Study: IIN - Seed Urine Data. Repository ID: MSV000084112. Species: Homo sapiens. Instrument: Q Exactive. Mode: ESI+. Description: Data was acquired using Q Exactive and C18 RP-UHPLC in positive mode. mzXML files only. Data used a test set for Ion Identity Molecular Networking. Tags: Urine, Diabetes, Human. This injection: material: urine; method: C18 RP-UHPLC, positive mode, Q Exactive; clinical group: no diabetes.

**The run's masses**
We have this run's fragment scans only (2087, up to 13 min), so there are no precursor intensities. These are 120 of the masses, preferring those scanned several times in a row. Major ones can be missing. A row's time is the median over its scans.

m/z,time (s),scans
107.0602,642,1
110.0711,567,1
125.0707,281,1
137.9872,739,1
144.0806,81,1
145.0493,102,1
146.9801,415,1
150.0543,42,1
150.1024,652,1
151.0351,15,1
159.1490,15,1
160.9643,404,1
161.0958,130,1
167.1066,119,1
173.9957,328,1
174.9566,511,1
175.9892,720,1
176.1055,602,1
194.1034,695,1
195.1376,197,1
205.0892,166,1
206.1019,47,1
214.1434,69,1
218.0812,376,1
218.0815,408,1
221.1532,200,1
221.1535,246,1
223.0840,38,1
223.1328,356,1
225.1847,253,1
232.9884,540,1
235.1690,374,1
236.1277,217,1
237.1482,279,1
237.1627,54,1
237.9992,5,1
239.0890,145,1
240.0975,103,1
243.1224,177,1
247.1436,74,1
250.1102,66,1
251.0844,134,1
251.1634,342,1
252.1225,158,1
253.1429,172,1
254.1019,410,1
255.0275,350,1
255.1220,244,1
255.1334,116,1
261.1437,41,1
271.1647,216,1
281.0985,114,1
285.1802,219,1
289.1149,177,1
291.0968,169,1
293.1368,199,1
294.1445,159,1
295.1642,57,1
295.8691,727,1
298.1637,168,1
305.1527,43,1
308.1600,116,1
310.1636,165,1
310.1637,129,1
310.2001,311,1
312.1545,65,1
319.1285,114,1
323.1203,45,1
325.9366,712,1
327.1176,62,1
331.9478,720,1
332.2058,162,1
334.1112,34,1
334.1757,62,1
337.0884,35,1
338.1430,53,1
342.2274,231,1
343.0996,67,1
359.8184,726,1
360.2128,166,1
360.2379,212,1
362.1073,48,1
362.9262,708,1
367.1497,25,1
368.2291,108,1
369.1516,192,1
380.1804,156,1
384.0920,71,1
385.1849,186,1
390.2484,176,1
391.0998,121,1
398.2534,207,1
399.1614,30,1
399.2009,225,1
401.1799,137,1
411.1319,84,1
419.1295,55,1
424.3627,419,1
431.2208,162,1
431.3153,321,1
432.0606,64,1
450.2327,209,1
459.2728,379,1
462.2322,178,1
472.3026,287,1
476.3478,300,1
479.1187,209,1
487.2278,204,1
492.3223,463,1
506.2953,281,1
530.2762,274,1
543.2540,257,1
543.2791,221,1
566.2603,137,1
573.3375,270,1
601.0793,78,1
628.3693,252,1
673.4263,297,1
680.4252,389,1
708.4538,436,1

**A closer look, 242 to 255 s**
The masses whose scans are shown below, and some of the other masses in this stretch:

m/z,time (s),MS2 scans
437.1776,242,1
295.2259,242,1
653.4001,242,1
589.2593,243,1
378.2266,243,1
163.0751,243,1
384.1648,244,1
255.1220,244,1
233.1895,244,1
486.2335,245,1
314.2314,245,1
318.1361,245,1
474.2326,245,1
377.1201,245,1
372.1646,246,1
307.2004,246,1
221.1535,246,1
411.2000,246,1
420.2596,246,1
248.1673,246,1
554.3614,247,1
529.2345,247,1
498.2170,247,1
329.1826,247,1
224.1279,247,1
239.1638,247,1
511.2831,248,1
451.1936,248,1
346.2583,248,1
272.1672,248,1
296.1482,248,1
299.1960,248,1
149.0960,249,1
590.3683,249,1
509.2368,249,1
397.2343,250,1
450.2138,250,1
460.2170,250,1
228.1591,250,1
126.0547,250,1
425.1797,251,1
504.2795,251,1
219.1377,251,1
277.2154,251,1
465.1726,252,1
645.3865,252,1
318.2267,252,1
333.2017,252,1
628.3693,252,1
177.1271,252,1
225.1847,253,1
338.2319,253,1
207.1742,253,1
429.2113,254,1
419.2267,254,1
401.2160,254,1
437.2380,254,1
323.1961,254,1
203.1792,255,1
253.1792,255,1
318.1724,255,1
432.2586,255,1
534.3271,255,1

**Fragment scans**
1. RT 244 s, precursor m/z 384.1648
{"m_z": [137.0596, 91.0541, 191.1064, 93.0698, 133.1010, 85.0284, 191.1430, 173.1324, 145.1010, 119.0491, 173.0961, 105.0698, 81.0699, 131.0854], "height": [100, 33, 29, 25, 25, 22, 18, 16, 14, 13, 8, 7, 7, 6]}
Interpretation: Ion C18H26NO8+, likely [M+NH4]+ of C18H22O8; structure open. Estimated probability 0.93.
Peak assignments: 81.0699 = C6H9+; 85.0284 = C4H5O2+; 91.0541 = C7H7+; 93.0698 = C7H9+; 105.0698 = C8H9+; 119.0491 = C8H7O+; 131.0854 = C10H11+; 133.1010 = C10H13+; 137.0596 = C8H9O2+; 145.1010 = C11H13+; 173.0961 = C12H13O+; 173.1324 = C13H17+; 191.1064 = C12H15O2+; 191.1430 = C13H19O+

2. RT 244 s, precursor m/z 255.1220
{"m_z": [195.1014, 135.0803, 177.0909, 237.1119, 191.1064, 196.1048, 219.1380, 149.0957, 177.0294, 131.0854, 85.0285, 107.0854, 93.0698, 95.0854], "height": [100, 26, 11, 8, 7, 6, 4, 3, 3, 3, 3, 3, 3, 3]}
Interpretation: [M+H]+ of C13H18O5; a weak lead is 3,4-dimethyl-5-carboxyethyl-2-furanbutanoic acid, Cc1c(CCCC(=O)O)oc(CCC(=O)O)c1C or something close to it. Estimated probability 0.51.
Ranked candidates for C13H18O5 [M+H]+: 3,4-dimethyl-5-carboxyethyl-2-furanbutanoic acid, Cc1c(CCCC(=O)O)oc(CCC(=O)O)c1C 0.28; 4-methyl-5-carboxyethyl-2-furanpentanoic acid, Cc1cc(CCCCC(=O)O)oc1CCC(=O)O 0.19; something else 0.53
Peak assignments: 135.0803 = C9H11O+; 177.0909 = C11H13O2+; 191.1064 = C12H15O2+; 195.1014 = C11H15O3+; 237.1119 = C13H17O4+

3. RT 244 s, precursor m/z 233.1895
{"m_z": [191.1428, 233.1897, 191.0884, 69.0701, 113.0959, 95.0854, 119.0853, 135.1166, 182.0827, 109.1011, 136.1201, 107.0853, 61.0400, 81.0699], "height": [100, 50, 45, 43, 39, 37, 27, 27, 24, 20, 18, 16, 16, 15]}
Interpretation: Composition C16H25O+; not identified further. Estimated probability 1.00.
Peak assignments: 69.0701 = C5H9+; 81.0699 = C6H9+; 95.0854 = C7H11+; 107.0853 = C8H11+; 109.1011 = C8H13+; 113.0959 = C7H13O+; 119.0853 = C9H11+; 135.1166 = C10H15+; 191.1428 = C13H19O+; 233.1897 = C16H25O+ (precursor)

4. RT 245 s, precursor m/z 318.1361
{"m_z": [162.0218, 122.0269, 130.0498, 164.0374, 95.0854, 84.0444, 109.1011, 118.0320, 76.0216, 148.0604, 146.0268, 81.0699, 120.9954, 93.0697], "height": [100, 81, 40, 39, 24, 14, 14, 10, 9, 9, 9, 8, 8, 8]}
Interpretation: Best ion formula, uncertain: C14H24NO5S+. Estimated probability 0.53.
Peak assignments: 76.0216 = C2H6NS+; 81.0699 = C6H9+; 84.0444 = C4H6NO+; 93.0697 = C7H9+; 95.0854 = C7H11+; 109.1011 = C8H13+; 118.0320 = C4H8NOS+; 120.9954 = C3H5O3S+; 122.0269 = C3H8NO2S+; 130.0498 = C5H8NO3+; 146.0268 = C5H8NO2S+; 148.0604 = C5H10NO4+; 162.0218 = C5H8NO3S+; 164.0374 = C5H10NO3S+

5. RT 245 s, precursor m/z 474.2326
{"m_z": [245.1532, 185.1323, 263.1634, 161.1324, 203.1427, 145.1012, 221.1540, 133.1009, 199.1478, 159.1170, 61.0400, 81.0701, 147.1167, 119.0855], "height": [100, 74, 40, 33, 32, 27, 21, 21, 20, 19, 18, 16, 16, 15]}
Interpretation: Ion C22H36NO10+, likely [M+NH4]+ of C22H32O10; structure open. Estimated probability 0.93.
Peak assignments: 81.0701 = C6H9+; 119.0855 = C9H11+; 133.1009 = C10H13+; 145.1012 = C11H13+; 147.1167 = C11H15+; 159.1170 = C12H15+; 161.1324 = C12H17+; 185.1323 = C14H17+; 199.1478 = C15H19+; 203.1427 = C14H19O+; 221.1540 = C14H21O2+; 245.1532 = C16H21O2+; 263.1634 = C16H23O3+

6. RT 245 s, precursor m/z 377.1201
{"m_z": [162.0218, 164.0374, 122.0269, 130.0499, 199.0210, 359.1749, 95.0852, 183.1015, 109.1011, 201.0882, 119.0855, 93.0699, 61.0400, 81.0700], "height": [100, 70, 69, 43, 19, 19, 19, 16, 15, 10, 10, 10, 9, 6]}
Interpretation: Neutral losses: C6H8O6 to 201.0882. Small ions: 130.0499 C5H8NO3+, 119.0855 C9H11+, 109.1011 C8H13+, 95.0852 C7H11+, 93.0699 C7H9+, 81.0700 C6H9+.

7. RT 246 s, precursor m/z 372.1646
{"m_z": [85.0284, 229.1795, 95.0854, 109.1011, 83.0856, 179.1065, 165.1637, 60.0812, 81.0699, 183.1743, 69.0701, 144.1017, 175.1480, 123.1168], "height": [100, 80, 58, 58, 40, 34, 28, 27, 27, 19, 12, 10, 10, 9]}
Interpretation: Best ion formula, uncertain: C17H26NO8+. Estimated probability 0.63.
Peak assignments: 69.0701 = C5H9+; 81.0699 = C6H9+; 83.0856 = C6H11+; 85.0284 = C4H5O2+; 95.0854 = C7H11+; 109.1011 = C8H13+; 123.1168 = C9H15+; 165.1637 = C12H21+; 175.1480 = C13H19+; 179.1065 = C11H15O2+; 183.1743 = C12H23O+

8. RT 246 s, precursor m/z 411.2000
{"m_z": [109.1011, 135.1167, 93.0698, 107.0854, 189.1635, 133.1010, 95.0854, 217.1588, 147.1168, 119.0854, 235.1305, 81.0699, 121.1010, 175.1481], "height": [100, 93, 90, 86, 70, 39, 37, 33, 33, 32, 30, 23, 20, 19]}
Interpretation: Best ion formula, uncertain: C21H31O8+. Estimated probability 0.81.
Peak assignments: 81.0699 = C6H9+; 93.0698 = C7H9+; 95.0854 = C7H11+; 107.0854 = C8H11+; 109.1011 = C8H13+; 119.0854 = C9H11+; 121.1010 = C9H13+; 133.1010 = C10H13+; 135.1167 = C10H15+; 147.1168 = C11H15+; 175.1481 = C13H19+; 189.1635 = C14H21+; 217.1588 = C15H21O+

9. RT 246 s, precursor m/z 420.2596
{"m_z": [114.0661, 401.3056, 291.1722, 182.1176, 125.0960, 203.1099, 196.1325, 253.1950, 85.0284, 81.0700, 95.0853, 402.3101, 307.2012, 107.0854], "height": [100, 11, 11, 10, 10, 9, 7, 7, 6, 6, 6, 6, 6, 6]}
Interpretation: Small ions: 125.0960 C8H13O+, 114.0661 C4H8N3O+, 107.0854 C8H11+, 95.0853 C7H11+, 85.0284 C4H5O2+, 81.0700 C6H9+.

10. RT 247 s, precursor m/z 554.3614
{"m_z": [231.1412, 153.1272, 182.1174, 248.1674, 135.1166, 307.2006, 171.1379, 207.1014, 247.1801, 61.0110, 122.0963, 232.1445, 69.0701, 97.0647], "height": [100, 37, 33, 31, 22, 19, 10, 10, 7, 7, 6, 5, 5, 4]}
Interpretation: Small ions: 171.1379 C10H19O2+, 153.1272 C10H17O+, 135.1166 C10H15+, 122.0963 C8H12N+, 69.0701 C5H9+.

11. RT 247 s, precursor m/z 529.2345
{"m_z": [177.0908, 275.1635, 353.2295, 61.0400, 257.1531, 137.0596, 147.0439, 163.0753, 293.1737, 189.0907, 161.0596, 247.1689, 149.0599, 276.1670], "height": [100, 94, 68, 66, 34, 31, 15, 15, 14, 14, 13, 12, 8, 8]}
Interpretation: Candidate ion formulas, none certain: C19H37N4O13+ 0.28.

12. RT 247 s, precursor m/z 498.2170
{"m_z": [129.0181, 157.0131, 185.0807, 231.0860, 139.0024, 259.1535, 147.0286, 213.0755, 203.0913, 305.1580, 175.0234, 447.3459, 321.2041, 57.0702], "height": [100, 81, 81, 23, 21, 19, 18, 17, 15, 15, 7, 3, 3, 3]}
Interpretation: Ion C20H36NO13+, likely [M+NH4]+ of C20H32O13; structure open. Estimated probability 0.99.
Peak assignments: 129.0181 = C5H5O4+; 147.0286 = C5H7O5+; 157.0131 = C6H5O5+; 175.0234 = C6H7O6+; 185.0807 = C9H13O4+; 203.0913 = C9H15O5+; 213.0755 = C10H13O5+; 231.0860 = C10H15O6+; 259.1535 = C13H23O5+; 305.1580 = C14H25O7+

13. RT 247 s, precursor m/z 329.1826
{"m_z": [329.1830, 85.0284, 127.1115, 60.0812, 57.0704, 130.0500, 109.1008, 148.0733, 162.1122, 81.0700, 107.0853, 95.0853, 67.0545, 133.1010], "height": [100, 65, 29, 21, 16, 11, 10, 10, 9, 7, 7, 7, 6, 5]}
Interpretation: Small ions: 162.1122 C7H16NO3+, 133.1010 C10H13+, 130.0500 C5H8NO3+, 127.1115 C8H15O+, 109.1008 C8H13+, 107.0853 C8H11+, 95.0853 C7H11+, 85.0284 C4H5O2+, 81.0700 C6H9+, 67.0545 C5H7+, 60.0812 C3H10N+, 57.0704 C4H9+. Possible markers: 85.0284 (the acylcarnitine marker).

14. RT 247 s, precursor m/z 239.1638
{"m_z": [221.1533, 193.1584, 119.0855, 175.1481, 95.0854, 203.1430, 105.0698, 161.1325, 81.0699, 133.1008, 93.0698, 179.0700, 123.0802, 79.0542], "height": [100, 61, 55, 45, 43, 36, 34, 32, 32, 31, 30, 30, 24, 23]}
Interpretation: Neutral losses: H2O to 221.1533, 2 H2O to 203.1430, CH2O2 to 193.1584, CH2O2 + H2O to 175.1481. Small ions: 161.1325 C12H17+, 133.1008 C10H13+, 123.0802 C8H11O+, 119.0855 C9H11+, 105.0698 C8H9+, 95.0854 C7H11+, 93.0698 C7H9+, 81.0699 C6H9+, 79.0542 C6H7+.

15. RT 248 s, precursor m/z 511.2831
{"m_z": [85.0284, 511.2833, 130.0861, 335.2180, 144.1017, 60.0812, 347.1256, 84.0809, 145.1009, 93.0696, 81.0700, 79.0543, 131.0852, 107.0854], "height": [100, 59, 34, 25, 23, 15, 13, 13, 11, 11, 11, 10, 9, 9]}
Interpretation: Candidate ion formulas, none certain: C26H43N2O6S+ 0.69. Assuming C26H43N2O6S+: assigned product ions: 347.1256 C14H23N2O6S+, 335.2180 C15H31N2O6+, 145.1009 C11H13+, 144.1017 C7H14NO2+, 131.0852 C10H11+, 130.0861 C6H12NO2+, 107.0854 C8H11+, 93.0696 C7H9+, 85.0284 C4H5O2+, 84.0809 C5H10N+, 81.0700 C6H9+, 79.0543 C6H7+, 60.0812 C3H10N+.

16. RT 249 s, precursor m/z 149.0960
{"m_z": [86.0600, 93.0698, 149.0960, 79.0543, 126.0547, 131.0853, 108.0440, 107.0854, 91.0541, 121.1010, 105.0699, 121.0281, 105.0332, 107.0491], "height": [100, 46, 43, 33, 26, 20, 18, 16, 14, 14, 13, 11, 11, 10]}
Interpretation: Composition C10H13O+; not identified further. May be an in-source fragment. Estimated probability 1.00.
Peak assignments: 79.0543 = C6H7+; 91.0541 = C7H7+; 93.0698 = C7H9+; 105.0332 = C7H5O+; 105.0699 = C8H9+; 107.0491 = C7H7O+; 107.0854 = C8H11+; 121.1010 = C9H13+; 131.0853 = C10H11+; 149.0960 = C10H13O+ (precursor)

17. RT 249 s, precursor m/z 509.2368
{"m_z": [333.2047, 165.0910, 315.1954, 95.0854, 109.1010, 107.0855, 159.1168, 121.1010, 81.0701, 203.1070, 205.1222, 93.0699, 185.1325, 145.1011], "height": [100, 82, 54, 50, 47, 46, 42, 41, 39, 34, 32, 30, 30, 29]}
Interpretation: Best ion formula, uncertain: C26H37O10+. Another ion of the same compound would help confirm this. Estimated probability 0.62.
Peak assignments: 81.0701 = C6H9+; 93.0699 = C7H9+; 95.0854 = C7H11+; 107.0855 = C8H11+; 109.1010 = C8H13+; 121.1010 = C9H13+; 145.1011 = C11H13+; 159.1168 = C12H15+; 165.0910 = C10H13O2+; 185.1325 = C14H17+; 203.1070 = C13H15O2+; 205.1222 = C13H17O2+; 315.1954 = C20H27O3+; 333.2047 = C20H29O4+

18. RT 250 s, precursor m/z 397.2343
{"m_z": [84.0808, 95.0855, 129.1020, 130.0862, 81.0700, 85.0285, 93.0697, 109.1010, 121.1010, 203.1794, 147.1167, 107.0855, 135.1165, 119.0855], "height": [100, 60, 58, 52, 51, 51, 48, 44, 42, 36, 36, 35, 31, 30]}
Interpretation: Best ion formula, uncertain: C20H33N2O6+. This scan alone may not settle the call. Estimated probability 0.66.
Peak assignments: 81.0700 = C6H9+; 84.0808 = C5H10N+; 85.0285 = C4H5O2+; 93.0697 = C7H9+; 95.0855 = C7H11+; 107.0855 = C8H11+; 109.1010 = C8H13+; 119.0855 = C9H11+; 121.1010 = C9H13+; 129.1020 = C6H13N2O+; 130.0862 = C6H12NO2+; 135.1165 = C10H15+; 147.1167 = C11H15+; 203.1794 = C15H23+

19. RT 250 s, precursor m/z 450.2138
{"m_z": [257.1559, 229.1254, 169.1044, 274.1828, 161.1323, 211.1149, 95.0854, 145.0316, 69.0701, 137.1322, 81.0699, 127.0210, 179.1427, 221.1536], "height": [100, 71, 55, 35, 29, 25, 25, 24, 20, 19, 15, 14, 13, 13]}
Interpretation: Neutral losses: C6H8O6 to 274.1828. Small ions: 161.1323 C12H17+, 137.1322 C10H17+, 95.0854 C7H11+, 81.0699 C6H9+, 69.0701 C5H9+. Candidate ion formulas, none certain: C20H36NO8S+ 0.21.

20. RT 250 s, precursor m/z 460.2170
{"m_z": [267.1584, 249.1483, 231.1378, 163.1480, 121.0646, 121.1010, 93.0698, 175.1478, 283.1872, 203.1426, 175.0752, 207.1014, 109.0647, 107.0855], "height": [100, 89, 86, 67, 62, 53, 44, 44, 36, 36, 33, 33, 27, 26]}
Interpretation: Ion C21H34NO10+, likely [M+NH4]+ of C21H30O10; structure open. Estimated probability 0.99.
Peak assignments: 93.0698 = C7H9+; 107.0855 = C8H11+; 109.0647 = C7H9O+; 121.0646 = C8H9O+; 121.1010 = C9H13+; 163.1480 = C12H19+; 175.0752 = C11H11O2+; 175.1478 = C13H19+; 203.1426 = C14H19O+; 207.1014 = C12H15O3+; 231.1378 = C15H19O2+; 249.1483 = C15H21O3+; 267.1584 = C15H23O4+

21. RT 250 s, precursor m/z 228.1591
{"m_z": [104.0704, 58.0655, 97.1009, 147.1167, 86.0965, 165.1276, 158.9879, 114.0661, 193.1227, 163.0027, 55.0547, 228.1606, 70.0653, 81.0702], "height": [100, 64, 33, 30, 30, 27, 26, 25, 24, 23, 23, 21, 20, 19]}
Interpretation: Ion C12H22NO3+, likely [M+H]+ of C12H21NO3; structure open. Estimated probability 0.87. Class: Carboxylic acids and derivatives.
Peak assignments: 55.0547 = C4H7+; 58.0655 = C3H8N+; 70.0653 = C4H8N+; 81.0702 = C6H9+; 86.0965 = C5H12N+; 97.1009 = C7H13+; 104.0704 = C4H10NO2+; 147.1167 = C11H15+; 165.1276 = C11H17O+; 193.1227 = C12H17O2+; 228.1606 = C12H22NO3+ (precursor)

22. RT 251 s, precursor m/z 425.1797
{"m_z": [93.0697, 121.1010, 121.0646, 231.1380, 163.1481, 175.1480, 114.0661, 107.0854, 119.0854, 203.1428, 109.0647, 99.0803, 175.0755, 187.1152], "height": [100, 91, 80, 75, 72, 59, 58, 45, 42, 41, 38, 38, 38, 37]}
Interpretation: Appears at about the same time as scan 20, and together they fit one molecule, C21H30O10, as [M+NH4]+ there and [M+H-H2O]+ here. So this ion is probably C21H29O9+.
Peak assignments: 93.0697 = C7H9+; 99.0803 = C6H11O+; 107.0854 = C8H11+; 109.0647 = C7H9O+; 119.0854 = C9H11+; 121.0646 = C8H9O+; 121.1010 = C9H13+; 163.1481 = C12H19+; 175.0755 = C11H11O2+; 175.1480 = C13H19+; 203.1428 = C14H19O+; 231.1380 = C15H19O2+

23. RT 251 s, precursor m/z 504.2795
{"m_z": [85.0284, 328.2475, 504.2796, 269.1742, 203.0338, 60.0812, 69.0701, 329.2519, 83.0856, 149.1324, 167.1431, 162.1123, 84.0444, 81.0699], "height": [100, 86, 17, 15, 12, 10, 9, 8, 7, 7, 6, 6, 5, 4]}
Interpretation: Best ion formula, uncertain: C24H42NO10+. This scan alone may not settle the call. Estimated probability 0.77.
Peak assignments: 60.0812 = C3H10N+; 69.0701 = C5H9+; 83.0856 = C6H11+; 84.0444 = C4H6NO+; 85.0284 = C4H5O2+; 149.1324 = C11H17+; 162.1123 = C7H16NO3+; 167.1431 = C11H19O+; 203.0338 = C11H7O4+; 269.1742 = C15H25O4+; 328.2475 = C18H34NO4+; 504.2796 = C24H42NO10+ (precursor)

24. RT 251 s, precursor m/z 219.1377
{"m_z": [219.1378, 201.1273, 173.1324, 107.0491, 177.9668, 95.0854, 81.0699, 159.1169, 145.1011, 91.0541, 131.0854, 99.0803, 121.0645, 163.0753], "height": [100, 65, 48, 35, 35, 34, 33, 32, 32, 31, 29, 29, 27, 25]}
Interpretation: Neutral losses: H2O to 201.1273, CH2O2 to 173.1324, C4H8 to 163.0753, C2H4O2 to 159.1169. Small ions: 173.1324 C13H17+, 159.1169 C12H15+, 145.1011 C11H13+, 131.0854 C10H11+, 121.0645 C8H9O+, 107.0491 C7H7O+, 99.0803 C6H11O+, 95.0854 C7H11+, 91.0541 C7H7+, 81.0699 C6H9+. Possible markers: 91.0541 (benzyl or tropylium).

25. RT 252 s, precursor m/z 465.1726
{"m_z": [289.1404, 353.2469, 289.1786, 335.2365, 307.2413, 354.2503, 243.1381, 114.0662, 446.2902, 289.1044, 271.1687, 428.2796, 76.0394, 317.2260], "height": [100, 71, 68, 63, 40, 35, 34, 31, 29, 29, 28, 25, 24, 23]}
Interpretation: Comes out with scan 20, and the two masses fit one molecule, C21H30O10, as [M+NH4]+ there and [M+Na]+ here. So this ion is probably C21H30NaO10+.
Peak assignments: 243.1381 = C16H19O2+; 271.1687 = C18H23O2+; 289.1044 = C14H18NaO5+; 289.1404 = C15H22NaO4+; 289.1786 = C18H25O3+

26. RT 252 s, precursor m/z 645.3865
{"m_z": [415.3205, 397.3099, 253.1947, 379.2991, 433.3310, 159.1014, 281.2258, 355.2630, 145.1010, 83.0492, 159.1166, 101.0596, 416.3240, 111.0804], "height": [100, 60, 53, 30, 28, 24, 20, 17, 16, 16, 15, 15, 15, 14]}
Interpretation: Best ion formula, uncertain: C33H57O12+. Estimated probability 0.59.
Peak assignments: 83.0492 = C5H7O+; 101.0596 = C5H9O2+; 111.0804 = C7H11O+; 145.1010 = C11H13+; 159.1014 = C8H15O3+; 159.1166 = C12H15+; 253.1947 = C19H25+; 281.2258 = C21H29+; 415.3205 = C27H43O3+; 433.3310 = C27H45O4+

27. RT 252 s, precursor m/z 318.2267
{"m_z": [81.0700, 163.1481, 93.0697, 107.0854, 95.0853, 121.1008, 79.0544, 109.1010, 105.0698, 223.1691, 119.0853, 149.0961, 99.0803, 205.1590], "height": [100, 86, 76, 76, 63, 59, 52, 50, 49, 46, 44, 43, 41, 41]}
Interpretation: Ion C16H32NO5+, likely [M+NH4]+ of C16H28O5; structure open. Estimated probability 0.80.
Peak assignments: 79.0544 = C6H7+; 81.0700 = C6H9+; 93.0697 = C7H9+; 95.0853 = C7H11+; 99.0803 = C6H11O+; 105.0698 = C8H9+; 107.0854 = C8H11+; 109.1010 = C8H13+; 119.0853 = C9H11+; 121.1008 = C9H13+; 149.0961 = C10H13O+; 163.1481 = C12H19+; 205.1590 = C14H21O+; 223.1691 = C14H23O2+

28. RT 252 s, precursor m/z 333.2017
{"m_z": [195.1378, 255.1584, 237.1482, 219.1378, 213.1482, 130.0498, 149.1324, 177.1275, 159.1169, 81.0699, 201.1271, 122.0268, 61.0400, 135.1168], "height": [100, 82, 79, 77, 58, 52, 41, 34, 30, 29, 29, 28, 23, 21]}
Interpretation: Candidate ion formulas, none certain: C15H29N2O6+ 0.58. The first would be C15H28N2O6 as [M+H]+. Assuming C15H29N2O6+: peaks explained: 255.1584 C14H23O4+, 237.1482 C14H21O3+, 219.1378 C14H19O2+, 213.1482 C12H21O3+, 201.1271 C14H17O+, 195.1378 C12H19O2+, 177.1275 C12H17O+, 159.1169 C12H15+, 149.1324 C11H17+, 135.1168 C10H15+, 130.0498 C5H8NO3+, 81.0699 C6H9+.

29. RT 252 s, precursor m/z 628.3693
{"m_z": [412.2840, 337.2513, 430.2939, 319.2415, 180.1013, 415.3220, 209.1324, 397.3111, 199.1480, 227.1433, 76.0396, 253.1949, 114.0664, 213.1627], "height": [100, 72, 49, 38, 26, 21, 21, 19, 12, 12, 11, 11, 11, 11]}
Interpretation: Ion C32H54NO11+, likely [M+H]+ of C32H53NO11; structure open. Estimated probability 0.92. Class: Steroids and steroid derivatives.
Ranked candidates for C32H53NO11 [M+H]+: CC(CCC(=O)NCC(=O)O)C1CCC2C3C(O)CC4CC(OC5OC(CO)C(O)C(O)C5O)CCC4(C)C3CC(O)C12C (in silico) 0.08; CC(CCC(=O)NCC(=O)O)C1CCC2C3C(O)CC4CC(O)CCC4(C)C3CC(OC3OC(CO)C(O)C(O)C3O)C12C (in silico) 0.03; something else 0.89
Peak assignments: 76.0396 = C2H6NO2+; 180.1013 = C10H14NO2+; 199.1480 = C15H19+; 209.1324 = C16H17+; 213.1627 = C16H21+; 227.1433 = C16H19O+; 253.1949 = C19H25+; 319.2415 = C24H31+; 337.2513 = C24H33O+; 397.3111 = C27H41O2+; 415.3220 = C27H43O3+; 430.2939 = C26H40NO4+

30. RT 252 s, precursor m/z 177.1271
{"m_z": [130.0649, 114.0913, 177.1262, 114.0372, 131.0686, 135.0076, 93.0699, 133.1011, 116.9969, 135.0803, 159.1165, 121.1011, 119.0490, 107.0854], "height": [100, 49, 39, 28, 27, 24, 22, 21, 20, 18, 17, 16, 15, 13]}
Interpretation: Composition C12H17O+; not identified further.

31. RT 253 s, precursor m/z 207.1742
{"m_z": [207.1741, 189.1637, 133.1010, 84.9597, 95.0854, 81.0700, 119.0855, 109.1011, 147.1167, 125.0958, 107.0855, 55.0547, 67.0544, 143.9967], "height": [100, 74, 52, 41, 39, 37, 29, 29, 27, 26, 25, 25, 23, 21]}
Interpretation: Neutral losses: H2O to 189.1637. Small ions: 147.1167 C11H15+, 133.1010 C10H13+, 125.0958 C8H13O+, 119.0855 C9H11+, 109.1011 C8H13+, 107.0855 C8H11+, 95.0854 C7H11+, 81.0700 C6H9+, 67.0544 C5H7+, 55.0547 C4H7+.

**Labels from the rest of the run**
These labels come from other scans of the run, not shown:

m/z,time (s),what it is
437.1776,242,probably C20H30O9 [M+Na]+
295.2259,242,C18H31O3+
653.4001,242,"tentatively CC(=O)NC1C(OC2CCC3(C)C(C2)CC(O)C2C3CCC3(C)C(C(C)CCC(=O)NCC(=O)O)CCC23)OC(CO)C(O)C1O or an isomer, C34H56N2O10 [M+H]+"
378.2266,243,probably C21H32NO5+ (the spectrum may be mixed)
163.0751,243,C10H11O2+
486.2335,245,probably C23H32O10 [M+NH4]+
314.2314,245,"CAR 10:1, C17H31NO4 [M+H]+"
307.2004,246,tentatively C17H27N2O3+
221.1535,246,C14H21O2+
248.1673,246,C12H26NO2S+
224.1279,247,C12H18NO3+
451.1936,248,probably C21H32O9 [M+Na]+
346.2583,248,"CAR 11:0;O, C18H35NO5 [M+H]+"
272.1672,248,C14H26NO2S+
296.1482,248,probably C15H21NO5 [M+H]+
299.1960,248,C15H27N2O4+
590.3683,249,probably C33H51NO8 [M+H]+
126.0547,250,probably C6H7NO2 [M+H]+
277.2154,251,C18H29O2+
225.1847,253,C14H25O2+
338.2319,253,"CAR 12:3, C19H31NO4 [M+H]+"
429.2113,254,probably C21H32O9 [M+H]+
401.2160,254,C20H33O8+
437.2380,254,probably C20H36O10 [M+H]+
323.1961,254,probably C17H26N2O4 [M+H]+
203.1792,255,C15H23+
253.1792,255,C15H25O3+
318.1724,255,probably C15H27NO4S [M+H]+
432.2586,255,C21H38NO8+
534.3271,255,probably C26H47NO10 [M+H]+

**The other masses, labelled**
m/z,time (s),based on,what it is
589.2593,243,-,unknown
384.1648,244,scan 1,probably C18H22O8 [M+NH4]+
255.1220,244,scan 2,"tentatively 3,4-dimethyl-5-carboxyethyl-2-furanbutanoic acid or an isomer, C13H18O5 [M+H]+"
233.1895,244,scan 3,C16H25O+
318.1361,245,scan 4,tentatively C14H24NO5S+
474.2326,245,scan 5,probably C22H32O10 [M+NH4]+
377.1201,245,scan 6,unknown
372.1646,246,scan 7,tentatively C17H26NO8+
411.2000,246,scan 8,tentatively C21H31O8+
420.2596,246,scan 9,unknown
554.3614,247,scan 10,unknown
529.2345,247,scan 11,unknown
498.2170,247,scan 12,probably C20H32O13 [M+NH4]+
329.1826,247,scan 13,unknown
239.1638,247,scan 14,unknown
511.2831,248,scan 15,unknown
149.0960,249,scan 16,C10H13O+
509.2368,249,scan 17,tentatively C26H37O10+
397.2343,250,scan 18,tentatively C20H33N2O6+
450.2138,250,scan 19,unknown
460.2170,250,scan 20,probably C21H30O10 [M+NH4]+
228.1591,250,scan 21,probably C12H21NO3 [M+H]+
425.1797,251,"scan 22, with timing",probably [M+H-H2O]+ of the molecule that gives 460.2170 (C21H30O10)
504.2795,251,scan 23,tentatively C24H42NO10+
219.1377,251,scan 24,unknown
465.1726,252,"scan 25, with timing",probably [M+Na]+ of the molecule that gives 460.2170 (C21H30O10)
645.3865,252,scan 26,tentatively C33H57O12+
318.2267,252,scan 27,probably C16H28O5 [M+NH4]+
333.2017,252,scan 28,unknown
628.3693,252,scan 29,probably C32H53NO11 [M+H]+
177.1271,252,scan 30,probably C12H17O+
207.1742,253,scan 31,unknown
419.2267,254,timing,probably [M+H-H2O]+ of the molecule that gives 437.2380 (C20H36O10)

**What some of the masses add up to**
- At 250 s, 3 masses probably come from one molecule, C21H30O10: 460.2170 [M+NH4]+, 465.1726 [M+Na]+ and 425.1797 [M+H-H2O]+.
- At 254 s, 2 masses probably come from one molecule, C20H36O10: 437.2380 [M+H]+ and 419.2267 [M+H-H2O]+.